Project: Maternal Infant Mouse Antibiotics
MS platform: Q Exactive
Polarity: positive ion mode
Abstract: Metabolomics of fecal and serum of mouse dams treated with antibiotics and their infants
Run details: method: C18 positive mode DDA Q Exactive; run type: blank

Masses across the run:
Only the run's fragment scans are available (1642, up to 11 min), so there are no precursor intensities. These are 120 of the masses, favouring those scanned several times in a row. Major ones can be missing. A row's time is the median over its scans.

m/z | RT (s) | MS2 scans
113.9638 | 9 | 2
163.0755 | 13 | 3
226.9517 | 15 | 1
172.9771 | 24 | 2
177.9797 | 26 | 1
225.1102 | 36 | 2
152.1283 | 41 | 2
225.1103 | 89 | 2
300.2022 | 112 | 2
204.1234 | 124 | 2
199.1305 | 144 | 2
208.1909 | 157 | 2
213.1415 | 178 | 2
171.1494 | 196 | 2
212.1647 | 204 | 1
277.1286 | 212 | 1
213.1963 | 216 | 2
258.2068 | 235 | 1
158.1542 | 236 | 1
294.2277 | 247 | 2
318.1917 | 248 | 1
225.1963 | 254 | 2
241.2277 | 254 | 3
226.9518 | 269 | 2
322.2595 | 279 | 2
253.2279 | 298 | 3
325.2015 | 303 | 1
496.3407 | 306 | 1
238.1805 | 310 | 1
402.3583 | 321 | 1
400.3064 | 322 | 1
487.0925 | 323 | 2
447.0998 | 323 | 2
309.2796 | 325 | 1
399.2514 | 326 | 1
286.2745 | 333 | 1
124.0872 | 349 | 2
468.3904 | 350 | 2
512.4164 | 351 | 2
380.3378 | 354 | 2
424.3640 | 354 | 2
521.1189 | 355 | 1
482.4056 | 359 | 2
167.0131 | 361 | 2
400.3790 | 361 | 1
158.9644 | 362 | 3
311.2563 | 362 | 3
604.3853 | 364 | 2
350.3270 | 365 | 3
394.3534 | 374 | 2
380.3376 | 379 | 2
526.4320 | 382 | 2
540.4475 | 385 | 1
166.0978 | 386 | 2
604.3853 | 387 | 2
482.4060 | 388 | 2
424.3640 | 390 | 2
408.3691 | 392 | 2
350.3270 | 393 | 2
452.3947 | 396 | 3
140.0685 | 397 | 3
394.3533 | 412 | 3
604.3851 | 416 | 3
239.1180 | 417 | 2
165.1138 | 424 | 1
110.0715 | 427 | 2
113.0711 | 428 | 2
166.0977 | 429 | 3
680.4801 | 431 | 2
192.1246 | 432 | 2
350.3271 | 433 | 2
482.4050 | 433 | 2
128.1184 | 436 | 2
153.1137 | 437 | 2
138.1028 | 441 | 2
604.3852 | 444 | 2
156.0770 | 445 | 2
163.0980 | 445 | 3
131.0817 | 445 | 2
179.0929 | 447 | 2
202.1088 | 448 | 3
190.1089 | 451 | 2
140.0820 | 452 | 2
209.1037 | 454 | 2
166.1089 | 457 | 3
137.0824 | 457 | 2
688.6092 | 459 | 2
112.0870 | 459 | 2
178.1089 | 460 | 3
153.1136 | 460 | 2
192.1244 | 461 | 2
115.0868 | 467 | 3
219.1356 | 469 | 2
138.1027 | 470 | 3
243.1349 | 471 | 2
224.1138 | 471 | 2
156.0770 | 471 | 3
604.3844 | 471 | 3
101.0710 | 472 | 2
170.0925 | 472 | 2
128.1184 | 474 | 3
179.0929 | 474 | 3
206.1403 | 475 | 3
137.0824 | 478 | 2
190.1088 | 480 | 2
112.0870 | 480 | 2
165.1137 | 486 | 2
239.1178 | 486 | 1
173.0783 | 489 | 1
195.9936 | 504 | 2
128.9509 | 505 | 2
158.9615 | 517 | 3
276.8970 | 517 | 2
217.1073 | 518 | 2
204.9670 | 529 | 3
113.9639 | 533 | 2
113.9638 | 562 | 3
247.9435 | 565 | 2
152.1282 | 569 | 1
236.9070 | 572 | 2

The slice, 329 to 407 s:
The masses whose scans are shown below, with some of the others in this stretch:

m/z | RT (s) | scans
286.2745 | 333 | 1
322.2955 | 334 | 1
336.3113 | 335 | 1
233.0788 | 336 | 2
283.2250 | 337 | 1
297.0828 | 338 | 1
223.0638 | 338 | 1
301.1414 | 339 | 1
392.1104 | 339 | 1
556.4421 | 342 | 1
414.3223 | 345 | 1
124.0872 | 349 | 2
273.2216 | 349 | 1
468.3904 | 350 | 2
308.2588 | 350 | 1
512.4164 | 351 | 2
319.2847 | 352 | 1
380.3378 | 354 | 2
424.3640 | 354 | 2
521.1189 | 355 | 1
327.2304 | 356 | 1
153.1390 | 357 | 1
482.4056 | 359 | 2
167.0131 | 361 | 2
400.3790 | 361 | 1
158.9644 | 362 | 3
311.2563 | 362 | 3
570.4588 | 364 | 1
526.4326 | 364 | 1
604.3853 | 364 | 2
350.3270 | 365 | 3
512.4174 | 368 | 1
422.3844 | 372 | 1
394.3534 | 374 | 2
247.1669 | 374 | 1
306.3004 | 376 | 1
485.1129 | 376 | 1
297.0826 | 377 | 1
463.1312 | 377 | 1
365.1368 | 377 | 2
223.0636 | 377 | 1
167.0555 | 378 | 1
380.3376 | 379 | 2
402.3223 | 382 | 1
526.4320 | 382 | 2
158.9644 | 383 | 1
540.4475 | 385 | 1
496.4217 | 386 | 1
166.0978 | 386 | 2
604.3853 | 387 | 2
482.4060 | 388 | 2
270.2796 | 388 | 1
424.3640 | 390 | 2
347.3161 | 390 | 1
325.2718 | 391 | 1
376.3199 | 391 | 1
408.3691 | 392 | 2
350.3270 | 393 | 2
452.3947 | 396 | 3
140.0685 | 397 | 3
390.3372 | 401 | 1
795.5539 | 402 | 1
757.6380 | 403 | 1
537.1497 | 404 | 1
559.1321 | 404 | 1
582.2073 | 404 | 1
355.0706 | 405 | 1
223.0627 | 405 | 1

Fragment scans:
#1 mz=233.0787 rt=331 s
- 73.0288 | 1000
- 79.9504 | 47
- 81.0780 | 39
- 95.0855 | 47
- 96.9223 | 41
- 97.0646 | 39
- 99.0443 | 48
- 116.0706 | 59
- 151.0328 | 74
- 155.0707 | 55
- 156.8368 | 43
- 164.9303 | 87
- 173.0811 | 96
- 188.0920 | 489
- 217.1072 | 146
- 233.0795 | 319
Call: Fragments with one fitting formula: 155.0707 C8H11O3+, 116.0706 C5H10NO2+, 73.0288 C3H5O2+.

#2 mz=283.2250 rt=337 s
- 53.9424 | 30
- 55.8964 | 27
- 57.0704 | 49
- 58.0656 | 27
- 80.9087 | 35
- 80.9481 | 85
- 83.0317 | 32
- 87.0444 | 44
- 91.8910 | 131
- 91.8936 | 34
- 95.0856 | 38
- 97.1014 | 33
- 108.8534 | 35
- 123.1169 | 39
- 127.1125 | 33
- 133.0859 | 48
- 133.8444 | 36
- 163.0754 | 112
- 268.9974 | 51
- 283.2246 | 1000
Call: The ion is C15H32NaO3+. This ion alone may not settle the call.

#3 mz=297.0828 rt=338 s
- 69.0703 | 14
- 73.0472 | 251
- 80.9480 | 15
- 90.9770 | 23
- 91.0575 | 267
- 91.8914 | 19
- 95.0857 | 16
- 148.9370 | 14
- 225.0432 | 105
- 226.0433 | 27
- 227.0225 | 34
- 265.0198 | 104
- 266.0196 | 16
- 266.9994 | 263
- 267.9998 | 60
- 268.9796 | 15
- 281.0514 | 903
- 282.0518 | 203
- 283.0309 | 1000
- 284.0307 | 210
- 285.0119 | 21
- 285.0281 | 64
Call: Probably not a sample metabolite as such: iron adduct ion, FeC10H25O4S+. Confidence 0.68.

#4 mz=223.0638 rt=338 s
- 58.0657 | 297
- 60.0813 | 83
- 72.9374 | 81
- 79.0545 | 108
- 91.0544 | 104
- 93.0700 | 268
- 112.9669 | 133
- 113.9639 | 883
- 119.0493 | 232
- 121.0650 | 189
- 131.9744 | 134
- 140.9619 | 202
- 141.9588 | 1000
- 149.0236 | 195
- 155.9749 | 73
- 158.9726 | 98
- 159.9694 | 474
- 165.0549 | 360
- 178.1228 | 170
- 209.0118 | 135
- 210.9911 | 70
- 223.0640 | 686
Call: Fragments with one fitting formula: 121.0650 C8H9O+, 93.0700 C7H9+, 91.0544 C7H7+, 79.0545 C6H7+, 58.0657 C3H8N+.

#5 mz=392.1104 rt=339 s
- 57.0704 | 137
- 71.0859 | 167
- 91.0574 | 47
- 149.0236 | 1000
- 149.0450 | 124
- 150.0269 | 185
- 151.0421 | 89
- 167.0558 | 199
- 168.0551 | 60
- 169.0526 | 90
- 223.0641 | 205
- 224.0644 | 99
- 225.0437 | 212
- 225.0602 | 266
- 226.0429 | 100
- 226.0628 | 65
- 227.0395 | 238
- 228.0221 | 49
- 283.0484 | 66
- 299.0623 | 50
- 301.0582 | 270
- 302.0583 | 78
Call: Fragments with one fitting formula: 149.0450 C5H9O5+, 71.0859 C5H11+, 57.0704 C4H9+.

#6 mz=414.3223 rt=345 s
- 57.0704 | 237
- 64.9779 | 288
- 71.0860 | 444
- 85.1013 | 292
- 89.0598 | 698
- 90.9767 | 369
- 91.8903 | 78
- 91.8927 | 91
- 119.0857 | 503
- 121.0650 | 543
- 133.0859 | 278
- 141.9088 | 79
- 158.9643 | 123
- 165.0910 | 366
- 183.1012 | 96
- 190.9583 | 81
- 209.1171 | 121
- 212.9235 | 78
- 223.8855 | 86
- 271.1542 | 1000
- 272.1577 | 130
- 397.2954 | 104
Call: [M+NH4]+ of C23H40O5; a weak lead is nonoxynol 4, CCCCCCCCCc1ccc(OCCOCCOCCOCCO)cc1 or something close to it. Confidence 0.50.
Fragment ions: 397.2954 = C23H41O5+ loss of NH3 | 271.1542 = C14H23O5+ | 209.1171 = C12H17O3+ | 183.1012 = C10H15O3+ | 165.0910 = C10H13O2+ | 121.0650 = C8H9O+ | 119.0857 = C9H11+ | 85.1013 = C6H13+ | 71.0860 = C5H11+ | 57.0704 = C4H9+

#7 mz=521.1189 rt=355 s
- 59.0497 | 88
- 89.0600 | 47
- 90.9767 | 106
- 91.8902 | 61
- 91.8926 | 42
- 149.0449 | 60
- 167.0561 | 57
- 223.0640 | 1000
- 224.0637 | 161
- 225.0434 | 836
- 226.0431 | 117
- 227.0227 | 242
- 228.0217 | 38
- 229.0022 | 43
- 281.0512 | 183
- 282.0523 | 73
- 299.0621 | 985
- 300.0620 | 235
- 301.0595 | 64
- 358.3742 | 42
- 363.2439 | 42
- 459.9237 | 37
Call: Fragments with one fitting formula: 149.0449 C5H9O5+, 59.0497 C3H7O+.

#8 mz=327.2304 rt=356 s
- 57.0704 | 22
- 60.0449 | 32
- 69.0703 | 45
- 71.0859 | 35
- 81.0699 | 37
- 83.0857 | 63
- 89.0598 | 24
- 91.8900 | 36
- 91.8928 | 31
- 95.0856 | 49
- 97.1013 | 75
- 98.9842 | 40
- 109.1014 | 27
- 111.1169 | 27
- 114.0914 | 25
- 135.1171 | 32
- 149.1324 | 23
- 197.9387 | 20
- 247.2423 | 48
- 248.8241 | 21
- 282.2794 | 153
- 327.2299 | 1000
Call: Ion C17H36KO3+, likely [M+K]+ of C17H36O3; structure open. This ion alone may not settle the call. Confidence 0.74.
Fragment ions: 327.2299 = precursor | 149.1324 = C11H17+ | 135.1171 = C10H15+ | 111.1169 = C8H15+ | 109.1014 = C8H13+ | 98.9842 = C2H4KO2+ | 97.1013 = C7H13+ | 95.0856 = C7H11+ | 83.0857 = C6H11+ | 81.0699 = C6H9+ | 71.0859 = C5H11+ | 69.0703 = C5H9+ | 57.0704 = C4H9+

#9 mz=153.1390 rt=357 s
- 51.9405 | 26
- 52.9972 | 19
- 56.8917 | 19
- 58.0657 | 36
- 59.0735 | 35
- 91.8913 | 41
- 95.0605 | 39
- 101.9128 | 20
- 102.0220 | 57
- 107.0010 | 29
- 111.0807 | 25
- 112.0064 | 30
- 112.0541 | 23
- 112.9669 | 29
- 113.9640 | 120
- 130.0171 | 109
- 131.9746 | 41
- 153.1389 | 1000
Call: Ion formula probably C9H17N2+. This ion alone may not settle the call.

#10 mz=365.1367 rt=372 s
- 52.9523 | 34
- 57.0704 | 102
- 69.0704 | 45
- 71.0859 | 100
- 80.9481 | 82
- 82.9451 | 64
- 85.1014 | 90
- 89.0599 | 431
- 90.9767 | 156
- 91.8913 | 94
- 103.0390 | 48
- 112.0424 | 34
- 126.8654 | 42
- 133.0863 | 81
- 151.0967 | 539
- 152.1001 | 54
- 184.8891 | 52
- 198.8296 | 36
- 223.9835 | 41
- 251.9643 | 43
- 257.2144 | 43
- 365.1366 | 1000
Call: [M+Na]+ of C20H22O5; best candidate, uncertain: Di(propylene glycol) dibenzoate, CC(COCC(C)OC(=O)c1ccccc1)OC(=O)c1ccccc1. This ion alone may not settle the call. Confidence 0.58.
Fragment ions: 365.1366 = precursor | 151.0967 = C6H15O4+ | 103.0390 = C4H7O3+ | 85.1014 = C6H13+ | 71.0859 = C5H11+ | 69.0704 = C5H9+ | 57.0704 = C4H9+

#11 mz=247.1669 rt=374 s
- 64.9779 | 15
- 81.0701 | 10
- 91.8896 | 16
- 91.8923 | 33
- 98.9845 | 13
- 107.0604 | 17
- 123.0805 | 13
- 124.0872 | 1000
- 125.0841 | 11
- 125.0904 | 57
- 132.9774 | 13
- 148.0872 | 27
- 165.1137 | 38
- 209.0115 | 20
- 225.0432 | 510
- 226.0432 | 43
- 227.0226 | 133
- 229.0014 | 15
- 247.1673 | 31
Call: Ion formula probably C12H19N6+. This spectrum alone may not be enough to confirm it. Confidence 0.67.
Fragment ions: 247.1673 = precursor | 124.0872 = C6H10N3+

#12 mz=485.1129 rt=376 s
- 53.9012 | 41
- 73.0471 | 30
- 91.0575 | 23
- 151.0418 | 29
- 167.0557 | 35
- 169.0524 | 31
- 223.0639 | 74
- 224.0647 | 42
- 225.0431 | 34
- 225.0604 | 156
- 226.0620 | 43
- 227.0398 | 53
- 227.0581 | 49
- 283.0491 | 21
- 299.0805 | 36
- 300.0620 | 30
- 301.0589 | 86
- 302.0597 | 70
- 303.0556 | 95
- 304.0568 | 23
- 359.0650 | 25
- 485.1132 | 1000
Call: Likely siloxane background ion. Confidence 0.72.

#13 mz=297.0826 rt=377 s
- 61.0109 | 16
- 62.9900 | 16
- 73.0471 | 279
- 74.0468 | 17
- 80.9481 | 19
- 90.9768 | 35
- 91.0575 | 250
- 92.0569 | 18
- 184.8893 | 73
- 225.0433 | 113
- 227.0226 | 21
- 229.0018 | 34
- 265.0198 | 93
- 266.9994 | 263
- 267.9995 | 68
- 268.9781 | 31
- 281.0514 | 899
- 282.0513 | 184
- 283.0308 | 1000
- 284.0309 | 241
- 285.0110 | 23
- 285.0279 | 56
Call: Probably not a sample metabolite as such: iron adduct ion, FeC10H25O4S+. Confidence 0.68.

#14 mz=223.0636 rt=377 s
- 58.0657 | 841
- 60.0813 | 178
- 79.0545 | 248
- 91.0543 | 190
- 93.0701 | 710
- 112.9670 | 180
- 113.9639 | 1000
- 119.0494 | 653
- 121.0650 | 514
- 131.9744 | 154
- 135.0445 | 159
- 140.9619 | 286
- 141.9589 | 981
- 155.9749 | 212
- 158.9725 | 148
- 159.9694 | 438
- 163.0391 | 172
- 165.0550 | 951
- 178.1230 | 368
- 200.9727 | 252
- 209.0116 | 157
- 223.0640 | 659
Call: Fragments with one fitting formula: 121.0650 C8H9O+, 93.0701 C7H9+, 91.0543 C7H7+, 79.0545 C6H7+, 58.0657 C3H8N+.

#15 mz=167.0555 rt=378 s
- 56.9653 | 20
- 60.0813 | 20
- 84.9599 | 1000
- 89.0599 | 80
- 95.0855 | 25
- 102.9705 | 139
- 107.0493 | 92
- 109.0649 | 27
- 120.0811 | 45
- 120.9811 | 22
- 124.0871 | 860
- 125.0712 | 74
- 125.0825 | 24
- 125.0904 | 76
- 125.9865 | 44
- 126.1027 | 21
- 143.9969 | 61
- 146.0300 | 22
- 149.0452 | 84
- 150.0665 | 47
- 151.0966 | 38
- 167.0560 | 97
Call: Fragments with one fitting formula: 89.0599 C4H9O2+.

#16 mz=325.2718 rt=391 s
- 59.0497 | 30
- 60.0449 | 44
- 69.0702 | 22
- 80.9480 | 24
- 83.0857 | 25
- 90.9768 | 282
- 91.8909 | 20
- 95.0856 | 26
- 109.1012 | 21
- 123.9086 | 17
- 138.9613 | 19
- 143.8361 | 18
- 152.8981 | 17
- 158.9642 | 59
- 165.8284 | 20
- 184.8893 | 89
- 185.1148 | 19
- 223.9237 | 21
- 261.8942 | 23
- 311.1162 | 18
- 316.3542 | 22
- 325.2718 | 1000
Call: Ion formula probably C18H38NaO3+. This ion alone may not settle the call.

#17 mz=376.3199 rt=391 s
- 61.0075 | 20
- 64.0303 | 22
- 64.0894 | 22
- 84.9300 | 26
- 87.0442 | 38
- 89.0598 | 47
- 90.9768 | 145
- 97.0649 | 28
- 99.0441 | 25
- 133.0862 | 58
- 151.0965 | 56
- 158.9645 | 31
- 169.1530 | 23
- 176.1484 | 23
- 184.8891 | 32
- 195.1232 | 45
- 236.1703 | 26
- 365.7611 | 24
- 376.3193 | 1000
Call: Fragments with one fitting formula: 133.0862 C6H13O3+, 99.0441 C5H7O2+, 97.0649 C6H9O+, 89.0598 C4H9O2+, 87.0442 C4H7O2+.

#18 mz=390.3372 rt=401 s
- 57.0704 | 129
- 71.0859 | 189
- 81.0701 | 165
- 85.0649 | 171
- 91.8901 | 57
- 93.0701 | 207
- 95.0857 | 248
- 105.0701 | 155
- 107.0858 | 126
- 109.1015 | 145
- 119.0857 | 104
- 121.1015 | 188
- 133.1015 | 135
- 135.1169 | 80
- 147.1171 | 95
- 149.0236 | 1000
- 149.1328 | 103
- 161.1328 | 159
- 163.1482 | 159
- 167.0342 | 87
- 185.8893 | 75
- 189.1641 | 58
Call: Ion C25H44NO2+, likely [M+NH4]+ of C25H40O2; structure open. Confidence 0.75.
Fragment ions: 189.1641 = C14H21+ | 163.1482 = C12H19+ | 161.1328 = C12H17+ | 149.1328 = C11H17+ | 147.1171 = C11H15+ | 135.1169 = C10H15+ | 133.1015 = C10H13+ | 121.1015 = C9H13+ | 119.0857 = C9H11+ | 109.1015 = C8H13+ | 107.0858 = C8H11+ | 105.0701 = C8H9+ | 95.0857 = C7H11+ | 93.0701 = C7H9+ | 85.0649 = C5H9O+ | 81.0701 = C6H9+ | 71.0859 = C5H11+ | 57.0704 = C4H9+

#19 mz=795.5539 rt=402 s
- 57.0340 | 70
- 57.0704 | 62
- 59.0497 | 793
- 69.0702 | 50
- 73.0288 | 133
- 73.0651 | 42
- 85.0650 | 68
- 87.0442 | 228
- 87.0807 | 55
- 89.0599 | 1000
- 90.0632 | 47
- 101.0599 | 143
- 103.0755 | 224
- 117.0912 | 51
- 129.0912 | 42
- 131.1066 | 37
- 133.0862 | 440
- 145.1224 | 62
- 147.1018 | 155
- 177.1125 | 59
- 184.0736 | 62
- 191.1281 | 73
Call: Fragments with one fitting formula: 147.1018 C7H15O3+, 145.1224 C8H17O2+, 133.0862 C6H13O3+, 117.0912 C6H13O2+, 103.0755 C5H11O2+, 101.0599 C5H9O2+, 89.0599 C4H9O2+, 87.0807 C5H11O+, 87.0442 C4H7O2+, 85.0650 C5H9O+, 73.0288 C3H5O2+, 59.0497 C3H7O+, 57.0704 C4H9+, 57.0340 C3H5O+.

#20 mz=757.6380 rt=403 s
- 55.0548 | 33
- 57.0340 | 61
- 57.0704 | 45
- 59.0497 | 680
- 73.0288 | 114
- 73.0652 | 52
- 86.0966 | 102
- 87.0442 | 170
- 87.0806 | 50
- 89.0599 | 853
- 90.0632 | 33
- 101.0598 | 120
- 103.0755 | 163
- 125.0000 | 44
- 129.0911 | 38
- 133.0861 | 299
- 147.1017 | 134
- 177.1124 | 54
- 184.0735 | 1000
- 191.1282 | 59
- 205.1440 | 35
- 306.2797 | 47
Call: Fragments with one fitting formula: 147.1017 C7H15O3+, 133.0861 C6H13O3+, 103.0755 C5H11O2+, 101.0598 C5H9O2+, 89.0599 C4H9O2+, 87.0442 C4H7O2+, 86.0966 C5H12N+, 73.0652 C4H9O+, 73.0288 C3H5O2+, 59.0497 C3H7O+, 57.0340 C3H5O+.

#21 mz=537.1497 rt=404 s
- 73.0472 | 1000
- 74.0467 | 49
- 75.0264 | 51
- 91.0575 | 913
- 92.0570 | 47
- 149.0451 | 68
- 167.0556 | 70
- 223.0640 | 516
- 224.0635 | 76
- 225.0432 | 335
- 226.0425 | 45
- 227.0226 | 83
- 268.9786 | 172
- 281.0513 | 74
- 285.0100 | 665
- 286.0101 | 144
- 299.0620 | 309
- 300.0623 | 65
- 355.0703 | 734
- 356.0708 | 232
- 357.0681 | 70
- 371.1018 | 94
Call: Likely siloxane background ion. Confidence 0.95.

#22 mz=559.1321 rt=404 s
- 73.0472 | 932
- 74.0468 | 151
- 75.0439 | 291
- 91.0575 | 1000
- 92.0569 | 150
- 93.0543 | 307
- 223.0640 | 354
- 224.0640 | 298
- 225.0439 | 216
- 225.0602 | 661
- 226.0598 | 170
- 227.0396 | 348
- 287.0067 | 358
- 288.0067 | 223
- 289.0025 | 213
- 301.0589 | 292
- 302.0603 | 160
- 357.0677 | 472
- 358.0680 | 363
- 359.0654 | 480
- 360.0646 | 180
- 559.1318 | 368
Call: Fragments with one fitting formula: 93.0543 C3H9O3+, 75.0439 C3H7O2+.

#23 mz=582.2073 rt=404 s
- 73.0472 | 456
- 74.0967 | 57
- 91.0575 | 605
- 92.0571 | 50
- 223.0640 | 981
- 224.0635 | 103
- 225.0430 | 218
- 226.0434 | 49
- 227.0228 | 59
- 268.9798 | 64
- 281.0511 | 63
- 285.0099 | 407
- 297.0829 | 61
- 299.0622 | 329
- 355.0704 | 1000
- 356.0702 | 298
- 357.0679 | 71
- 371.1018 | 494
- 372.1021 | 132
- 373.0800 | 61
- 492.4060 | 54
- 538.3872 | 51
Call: Likely siloxane background ion. Confidence 0.95.

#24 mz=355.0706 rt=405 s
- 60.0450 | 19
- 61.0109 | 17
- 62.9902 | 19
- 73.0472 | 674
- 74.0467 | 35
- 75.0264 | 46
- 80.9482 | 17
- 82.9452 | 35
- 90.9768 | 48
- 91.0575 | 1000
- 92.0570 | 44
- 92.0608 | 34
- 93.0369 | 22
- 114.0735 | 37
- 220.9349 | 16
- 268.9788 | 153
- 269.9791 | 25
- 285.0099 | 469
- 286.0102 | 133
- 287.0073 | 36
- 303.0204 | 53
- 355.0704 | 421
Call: Likely siloxane background ion. Confidence 0.95.

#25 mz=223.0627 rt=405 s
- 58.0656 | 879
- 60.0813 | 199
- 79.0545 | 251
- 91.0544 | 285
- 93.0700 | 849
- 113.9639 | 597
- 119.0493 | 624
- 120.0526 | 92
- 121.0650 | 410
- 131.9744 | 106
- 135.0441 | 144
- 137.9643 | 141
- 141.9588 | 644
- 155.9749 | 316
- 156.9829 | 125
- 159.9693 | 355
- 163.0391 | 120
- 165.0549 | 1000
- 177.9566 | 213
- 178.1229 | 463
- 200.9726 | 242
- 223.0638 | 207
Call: Fragments with one fitting formula: 121.0650 C8H9O+, 93.0700 C7H9+, 91.0544 C7H7+, 79.0545 C6H7+, 58.0656 C3H8N+.

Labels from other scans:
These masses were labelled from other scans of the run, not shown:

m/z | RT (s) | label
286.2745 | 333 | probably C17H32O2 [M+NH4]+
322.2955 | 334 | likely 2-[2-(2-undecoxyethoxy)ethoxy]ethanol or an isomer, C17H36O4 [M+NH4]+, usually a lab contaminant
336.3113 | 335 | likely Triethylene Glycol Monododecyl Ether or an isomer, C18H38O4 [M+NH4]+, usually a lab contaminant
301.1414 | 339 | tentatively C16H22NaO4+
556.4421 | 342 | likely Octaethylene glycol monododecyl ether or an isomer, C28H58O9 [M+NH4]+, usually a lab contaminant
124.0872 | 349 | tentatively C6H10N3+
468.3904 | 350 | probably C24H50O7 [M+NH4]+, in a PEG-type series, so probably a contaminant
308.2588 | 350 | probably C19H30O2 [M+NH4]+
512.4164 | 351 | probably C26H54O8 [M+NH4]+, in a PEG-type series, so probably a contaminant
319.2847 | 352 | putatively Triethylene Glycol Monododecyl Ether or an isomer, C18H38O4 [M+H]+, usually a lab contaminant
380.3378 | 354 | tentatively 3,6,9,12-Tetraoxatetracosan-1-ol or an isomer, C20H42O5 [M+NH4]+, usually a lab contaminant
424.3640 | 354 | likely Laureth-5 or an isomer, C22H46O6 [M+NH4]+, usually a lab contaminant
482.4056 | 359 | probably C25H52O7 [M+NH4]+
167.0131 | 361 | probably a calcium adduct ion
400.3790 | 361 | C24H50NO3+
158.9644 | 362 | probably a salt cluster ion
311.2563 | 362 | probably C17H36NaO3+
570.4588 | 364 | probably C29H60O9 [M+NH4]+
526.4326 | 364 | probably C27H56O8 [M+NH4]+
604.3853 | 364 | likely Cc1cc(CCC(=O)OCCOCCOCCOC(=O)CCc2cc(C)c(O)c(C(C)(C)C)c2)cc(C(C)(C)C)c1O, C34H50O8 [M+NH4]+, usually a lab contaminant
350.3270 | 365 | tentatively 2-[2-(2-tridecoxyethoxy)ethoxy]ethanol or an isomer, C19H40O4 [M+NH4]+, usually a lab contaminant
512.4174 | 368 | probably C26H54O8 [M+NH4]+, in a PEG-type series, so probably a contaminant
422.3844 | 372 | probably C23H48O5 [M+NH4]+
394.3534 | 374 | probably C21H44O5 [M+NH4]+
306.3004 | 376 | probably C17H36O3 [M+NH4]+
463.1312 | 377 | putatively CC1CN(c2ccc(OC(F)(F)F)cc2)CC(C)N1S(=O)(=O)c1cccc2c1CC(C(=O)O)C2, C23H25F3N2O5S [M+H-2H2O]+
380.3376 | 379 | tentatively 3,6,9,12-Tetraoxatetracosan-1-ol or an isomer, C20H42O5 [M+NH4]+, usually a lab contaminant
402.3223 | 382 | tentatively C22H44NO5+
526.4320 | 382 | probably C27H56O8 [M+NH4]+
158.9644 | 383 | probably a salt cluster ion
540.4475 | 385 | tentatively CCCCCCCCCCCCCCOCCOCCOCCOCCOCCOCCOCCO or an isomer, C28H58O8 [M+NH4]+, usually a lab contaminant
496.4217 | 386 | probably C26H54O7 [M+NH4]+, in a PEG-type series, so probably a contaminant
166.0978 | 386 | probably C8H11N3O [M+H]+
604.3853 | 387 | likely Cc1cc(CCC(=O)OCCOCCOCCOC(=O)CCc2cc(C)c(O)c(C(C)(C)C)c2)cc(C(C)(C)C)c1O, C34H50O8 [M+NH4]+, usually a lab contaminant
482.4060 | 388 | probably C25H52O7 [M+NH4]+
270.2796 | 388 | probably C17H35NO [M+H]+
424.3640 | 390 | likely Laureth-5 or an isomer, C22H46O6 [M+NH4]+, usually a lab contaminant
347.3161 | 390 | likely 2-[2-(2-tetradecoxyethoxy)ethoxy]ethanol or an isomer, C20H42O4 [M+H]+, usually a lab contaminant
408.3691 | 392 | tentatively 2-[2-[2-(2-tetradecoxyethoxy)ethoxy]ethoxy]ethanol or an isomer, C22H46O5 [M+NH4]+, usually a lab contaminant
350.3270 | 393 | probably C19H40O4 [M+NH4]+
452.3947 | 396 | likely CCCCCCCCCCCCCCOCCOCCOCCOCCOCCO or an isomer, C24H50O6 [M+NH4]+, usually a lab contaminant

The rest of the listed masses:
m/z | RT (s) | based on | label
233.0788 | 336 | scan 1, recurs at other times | unknown (perhaps background, or a peak's tail)
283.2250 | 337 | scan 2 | probably C15H32NaO3+
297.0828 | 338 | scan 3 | probably an iron adduct ion
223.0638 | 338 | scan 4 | unknown
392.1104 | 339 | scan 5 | unknown
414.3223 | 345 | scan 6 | tentatively nonoxynol 4 or an isomer, C23H40O5 [M+NH4]+, usually a lab contaminant
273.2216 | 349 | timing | probably [M+H-H2O]+ of the molecule that gives 308.2588 (C19H30O2)
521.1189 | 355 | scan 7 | unknown
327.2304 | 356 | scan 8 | probably C17H36O3 [M+K]+
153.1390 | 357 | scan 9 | tentatively C9H17N2+
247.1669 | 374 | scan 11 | tentatively C12H19N6+
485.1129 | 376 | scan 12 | probably a siloxane background ion
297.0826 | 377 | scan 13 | probably an iron adduct ion
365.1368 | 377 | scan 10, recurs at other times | tentatively Di(propylene glycol) dibenzoate, C20H22O5 [M+Na]+, usually a lab contaminant (perhaps background, or a peak's tail)
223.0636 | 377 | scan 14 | unknown
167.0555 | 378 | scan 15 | unknown
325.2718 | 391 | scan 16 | tentatively C18H38NaO3+
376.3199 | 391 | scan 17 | unknown
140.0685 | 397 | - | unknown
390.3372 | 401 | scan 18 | probably C25H40O2 [M+NH4]+
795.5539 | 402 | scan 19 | unknown
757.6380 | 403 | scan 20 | unknown
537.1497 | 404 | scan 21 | probably a siloxane background ion
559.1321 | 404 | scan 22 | unknown
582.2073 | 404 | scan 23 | probably a siloxane background ion
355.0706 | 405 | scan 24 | probably a siloxane background ion
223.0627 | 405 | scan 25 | unknown

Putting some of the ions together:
- At 350 s, 2 masses probably come from one molecule, C19H30O2: 308.2588 [M+NH4]+ and 273.2216 [M+H-H2O]+.